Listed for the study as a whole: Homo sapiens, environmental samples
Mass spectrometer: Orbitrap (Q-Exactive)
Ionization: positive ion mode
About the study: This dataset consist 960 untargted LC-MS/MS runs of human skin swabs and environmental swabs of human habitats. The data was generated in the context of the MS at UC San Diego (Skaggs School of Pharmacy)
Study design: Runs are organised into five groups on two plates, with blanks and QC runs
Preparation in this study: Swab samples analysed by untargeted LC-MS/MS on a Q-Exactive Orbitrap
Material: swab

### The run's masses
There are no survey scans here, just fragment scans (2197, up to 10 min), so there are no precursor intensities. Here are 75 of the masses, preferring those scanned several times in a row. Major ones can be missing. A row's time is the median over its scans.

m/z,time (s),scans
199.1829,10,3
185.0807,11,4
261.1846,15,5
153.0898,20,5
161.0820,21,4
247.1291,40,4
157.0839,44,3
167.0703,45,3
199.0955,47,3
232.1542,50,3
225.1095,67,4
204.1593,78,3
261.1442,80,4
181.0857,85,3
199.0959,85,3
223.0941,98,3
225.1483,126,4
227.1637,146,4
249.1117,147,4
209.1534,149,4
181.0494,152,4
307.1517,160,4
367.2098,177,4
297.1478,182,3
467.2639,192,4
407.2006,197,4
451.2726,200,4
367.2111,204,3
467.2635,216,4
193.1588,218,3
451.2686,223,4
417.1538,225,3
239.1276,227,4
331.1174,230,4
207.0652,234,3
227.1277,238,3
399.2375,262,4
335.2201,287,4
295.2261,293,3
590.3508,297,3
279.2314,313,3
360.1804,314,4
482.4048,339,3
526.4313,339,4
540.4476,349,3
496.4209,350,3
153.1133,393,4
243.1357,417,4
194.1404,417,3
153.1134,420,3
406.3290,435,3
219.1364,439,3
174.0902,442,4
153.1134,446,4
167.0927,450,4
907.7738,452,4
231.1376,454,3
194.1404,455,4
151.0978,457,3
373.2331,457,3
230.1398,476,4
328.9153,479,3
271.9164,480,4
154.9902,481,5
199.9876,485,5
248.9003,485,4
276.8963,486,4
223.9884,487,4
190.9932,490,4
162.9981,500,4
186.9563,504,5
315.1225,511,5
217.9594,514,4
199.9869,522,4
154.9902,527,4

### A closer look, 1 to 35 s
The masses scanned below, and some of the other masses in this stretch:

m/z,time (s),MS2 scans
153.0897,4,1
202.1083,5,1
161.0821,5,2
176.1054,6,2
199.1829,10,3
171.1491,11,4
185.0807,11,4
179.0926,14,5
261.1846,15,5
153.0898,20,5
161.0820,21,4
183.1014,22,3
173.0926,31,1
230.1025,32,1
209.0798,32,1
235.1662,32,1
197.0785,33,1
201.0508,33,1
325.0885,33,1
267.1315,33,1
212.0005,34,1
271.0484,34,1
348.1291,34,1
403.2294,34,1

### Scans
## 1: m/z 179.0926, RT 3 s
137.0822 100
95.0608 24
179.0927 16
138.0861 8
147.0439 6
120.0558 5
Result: Ion formula probably C8H11N4O+. Confidence 0.80.
Peak assignments: 179.0927 C8H11N4O+ precursor; 137.0822 C6H9N4+ (loss of C2H2O); 120.0558 C6H6N3+ (loss of C2H5NO); 95.0608 C5H7N2+ (loss of C3H4N2O)

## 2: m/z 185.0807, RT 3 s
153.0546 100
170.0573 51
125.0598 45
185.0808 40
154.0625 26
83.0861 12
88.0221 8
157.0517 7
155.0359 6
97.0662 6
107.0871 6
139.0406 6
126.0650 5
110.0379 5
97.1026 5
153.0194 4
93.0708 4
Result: C9H13O4+; most likely C9H12O4 as [M+H]+. No structure assigned. Confidence 0.99. Likely class: Phenols.
Peak assignments: 185.0808 C9H13O4+ precursor; 170.0573 C8H10O4+•; 154.0625 C8H10O3+•; 153.0546 C8H9O3+ (loss of CH4O); 125.0598 C7H9O2+ (loss of C2H4O2); 83.0861 C6H11+

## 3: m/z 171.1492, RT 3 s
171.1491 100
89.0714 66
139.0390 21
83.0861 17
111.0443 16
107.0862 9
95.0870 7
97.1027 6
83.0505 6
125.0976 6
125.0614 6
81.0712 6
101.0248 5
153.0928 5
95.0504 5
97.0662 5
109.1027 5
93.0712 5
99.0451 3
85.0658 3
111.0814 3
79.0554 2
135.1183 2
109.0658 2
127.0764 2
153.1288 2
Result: C9H19N2O+; most likely C9H18N2O as [M+H]+. No structure assigned. Confidence 0.89.
Ranked candidates for C9H18N2O [M+H]+: 3-Cyclohexyl-1,1-dimethylurea, CN(C)C(=O)NC1CCCCC1 (0.25); 1-Cyclohexyl-3-ethylurea, CCNC(=O)NC1CCCCC1 (0.05); not listed (0.70)
Peak assignments: 171.1491 C9H19N2O+ precursor; 107.0862 C8H11+; 89.0714 C3H9N2O+ (loss of C6H10); 83.0861 C6H11+ (loss of C3H8N2O)

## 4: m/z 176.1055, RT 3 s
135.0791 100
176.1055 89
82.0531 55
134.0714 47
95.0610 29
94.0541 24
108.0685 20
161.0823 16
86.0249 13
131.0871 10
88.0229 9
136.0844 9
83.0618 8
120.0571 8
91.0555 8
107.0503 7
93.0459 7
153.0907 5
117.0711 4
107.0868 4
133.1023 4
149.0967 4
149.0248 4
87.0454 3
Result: Low-mass fragments fit 161.0823 C8H9N4+, 134.0714 C7H8N3+. Formula: undetermined. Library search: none.

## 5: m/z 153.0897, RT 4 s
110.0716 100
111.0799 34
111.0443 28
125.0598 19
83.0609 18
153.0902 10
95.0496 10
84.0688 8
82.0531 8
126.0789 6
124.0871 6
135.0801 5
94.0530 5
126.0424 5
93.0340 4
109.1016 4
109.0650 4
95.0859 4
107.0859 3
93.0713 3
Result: Ion formula probably C9H13O2+.

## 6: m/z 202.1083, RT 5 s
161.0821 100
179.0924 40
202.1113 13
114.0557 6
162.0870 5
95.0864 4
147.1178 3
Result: The ion is C10H12N5+. Confidence 0.99.
Peak assignments: 161.0821 C8H9N4+ (loss of C2H3N)

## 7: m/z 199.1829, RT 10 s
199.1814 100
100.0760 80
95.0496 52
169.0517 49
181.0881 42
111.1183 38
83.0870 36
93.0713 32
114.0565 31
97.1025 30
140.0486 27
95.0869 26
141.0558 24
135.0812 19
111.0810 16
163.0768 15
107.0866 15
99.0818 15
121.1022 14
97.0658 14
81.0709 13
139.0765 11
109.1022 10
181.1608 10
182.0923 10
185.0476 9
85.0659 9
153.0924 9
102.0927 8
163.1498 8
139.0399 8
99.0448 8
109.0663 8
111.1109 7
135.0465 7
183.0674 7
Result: Formula: undetermined. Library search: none.

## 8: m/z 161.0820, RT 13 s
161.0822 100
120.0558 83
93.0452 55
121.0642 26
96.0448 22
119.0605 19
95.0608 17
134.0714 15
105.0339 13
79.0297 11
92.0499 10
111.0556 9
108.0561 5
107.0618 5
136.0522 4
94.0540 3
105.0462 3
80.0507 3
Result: The ion is C8H9N4+. Confidence 0.97.
Peak assignments: 161.0822 C8H9N4+ precursor; 134.0714 C7H8N3+ (loss of HCN); 121.0642 C6H7N3+•; 120.0558 C6H6N3+ (loss of C2H3N); 119.0605 C7H7N2+ (loss of CH2N2); 108.0561 C5H6N3+ (loss of C3H3N); 95.0608 C5H7N2+ (loss of C3H2N2); 93.0452 C5H5N2+ (loss of C3H4N2); 92.0499 C6H6N+ (loss of C2H3N3); 79.0297 C4H3N2+ (loss of C4H6N2)

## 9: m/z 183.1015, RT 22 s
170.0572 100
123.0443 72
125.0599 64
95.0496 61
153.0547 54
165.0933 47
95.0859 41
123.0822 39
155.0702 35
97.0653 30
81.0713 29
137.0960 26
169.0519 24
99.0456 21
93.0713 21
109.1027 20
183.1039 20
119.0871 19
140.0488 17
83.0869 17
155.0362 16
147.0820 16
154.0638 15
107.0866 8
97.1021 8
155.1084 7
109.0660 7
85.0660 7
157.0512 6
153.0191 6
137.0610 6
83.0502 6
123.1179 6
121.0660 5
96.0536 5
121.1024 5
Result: The ion is C10H15O3+. A better scan would help confirm this.

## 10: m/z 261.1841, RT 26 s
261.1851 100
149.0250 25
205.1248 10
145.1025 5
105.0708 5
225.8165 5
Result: Ion formula probably C17H25O2+. A better scan would help confirm this.

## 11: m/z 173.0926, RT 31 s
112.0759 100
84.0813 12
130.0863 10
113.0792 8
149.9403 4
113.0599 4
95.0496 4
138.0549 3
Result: C7H13N2O3+; most likely C7H12N2O3 as [M+H]+. No structure assigned. Confidence 0.87.
Peak assignments: 130.0863 C6H12NO2+ (loss of HNCO); 112.0759 C6H10NO+ (loss of CH3NO2); 84.0813 C5H10N+ (loss of C2H3NO3)

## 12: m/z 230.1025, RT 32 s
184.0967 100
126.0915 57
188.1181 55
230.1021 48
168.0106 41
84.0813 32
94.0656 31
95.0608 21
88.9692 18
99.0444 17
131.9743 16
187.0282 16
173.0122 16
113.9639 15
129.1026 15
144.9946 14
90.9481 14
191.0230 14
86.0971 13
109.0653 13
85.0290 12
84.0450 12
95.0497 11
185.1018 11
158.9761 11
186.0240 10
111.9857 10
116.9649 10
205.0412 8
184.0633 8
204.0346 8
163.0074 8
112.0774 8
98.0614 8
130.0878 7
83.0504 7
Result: Ion formula probably C10H16NO5+. A better scan would help confirm this. Confidence 0.79.
Peak assignments: 230.1021 C10H16NO5+ precursor; 184.0967 C9H14NO3+ (loss of CH2O2); 126.0915 C7H12NO+; 109.0653 C7H9O+; 99.0444 C5H7O2+; 95.0497 C6H7O+; 94.0656 C6H8N+; 86.0971 C5H12N+; 85.0290 C4H5O2+; 84.0813 C5H10N+; 84.0450 C4H6NO+

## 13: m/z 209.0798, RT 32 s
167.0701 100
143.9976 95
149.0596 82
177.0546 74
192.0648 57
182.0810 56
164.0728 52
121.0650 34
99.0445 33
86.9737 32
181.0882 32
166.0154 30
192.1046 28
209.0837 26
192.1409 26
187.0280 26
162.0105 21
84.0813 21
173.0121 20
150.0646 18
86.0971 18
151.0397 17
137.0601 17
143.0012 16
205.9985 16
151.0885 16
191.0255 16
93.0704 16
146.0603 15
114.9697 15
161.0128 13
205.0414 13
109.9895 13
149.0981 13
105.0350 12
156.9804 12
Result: Losses from the precursor: CH4O to 177.0546, C2H2O to 167.0701, C2H4O2 to 149.0596. Low-mass fragments fit 137.0601 C8H9O2+, 121.0650 C8H9O+, 99.0445 C5H7O2+, 93.0704 C7H9+. Formula: undetermined. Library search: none.

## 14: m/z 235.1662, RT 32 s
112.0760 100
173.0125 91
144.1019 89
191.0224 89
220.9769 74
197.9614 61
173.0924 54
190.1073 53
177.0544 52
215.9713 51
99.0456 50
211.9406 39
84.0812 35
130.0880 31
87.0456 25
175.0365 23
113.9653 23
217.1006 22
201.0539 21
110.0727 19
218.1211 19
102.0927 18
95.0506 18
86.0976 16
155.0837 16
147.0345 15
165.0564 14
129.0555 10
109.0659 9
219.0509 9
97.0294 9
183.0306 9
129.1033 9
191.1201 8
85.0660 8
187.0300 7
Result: Losses from the precursor: C3H9NO2 to 144.1019. Low-mass fragments fit 144.1019 C7H14NO2+, 84.0812 C5H10N+. Commonly read as 84.0812 (lysine or pipecolate immonium), though other structures fit. Formula: undetermined. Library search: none.

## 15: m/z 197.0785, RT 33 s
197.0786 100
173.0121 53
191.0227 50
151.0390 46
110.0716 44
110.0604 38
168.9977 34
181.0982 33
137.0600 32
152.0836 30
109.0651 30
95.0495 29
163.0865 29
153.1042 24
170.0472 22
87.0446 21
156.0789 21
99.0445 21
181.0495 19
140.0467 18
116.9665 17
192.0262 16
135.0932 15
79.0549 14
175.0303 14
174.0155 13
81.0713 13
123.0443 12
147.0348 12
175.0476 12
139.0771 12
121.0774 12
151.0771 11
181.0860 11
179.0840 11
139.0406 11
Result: The ion is C8H14NaO4+. This ion alone may not settle the call. Much of the strong signal is not assigned to this ion.

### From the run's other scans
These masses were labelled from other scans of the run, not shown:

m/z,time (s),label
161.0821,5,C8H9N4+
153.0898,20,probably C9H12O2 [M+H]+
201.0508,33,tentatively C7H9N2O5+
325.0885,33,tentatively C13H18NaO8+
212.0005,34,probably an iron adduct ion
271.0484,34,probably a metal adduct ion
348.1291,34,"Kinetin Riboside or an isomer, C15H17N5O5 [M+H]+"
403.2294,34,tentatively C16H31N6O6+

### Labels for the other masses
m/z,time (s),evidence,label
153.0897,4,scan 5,tentatively C9H13O2+
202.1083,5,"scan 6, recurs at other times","C10H12N5+ (perhaps background, or a peak's tail)"
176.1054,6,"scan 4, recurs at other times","unknown (perhaps background, or a peak's tail)"
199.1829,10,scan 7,unknown
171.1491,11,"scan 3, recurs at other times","probably C9H18N2O [M+H]+ (perhaps background, or a peak's tail)"
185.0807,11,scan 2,probably C9H12O4 [M+H]+
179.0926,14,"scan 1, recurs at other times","tentatively C8H11N4O+ (perhaps background, or a peak's tail)"
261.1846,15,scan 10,tentatively C17H25O2+
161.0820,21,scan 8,C8H9N4+
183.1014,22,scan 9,probably C10H15O3+
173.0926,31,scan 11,probably C7H12N2O3 [M+H]+
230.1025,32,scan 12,tentatively C10H16NO5+
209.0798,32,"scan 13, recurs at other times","unknown (perhaps background, or a peak's tail)"
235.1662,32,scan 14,unknown
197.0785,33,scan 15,probably C8H14NaO4+ (the spectrum may be mixed)
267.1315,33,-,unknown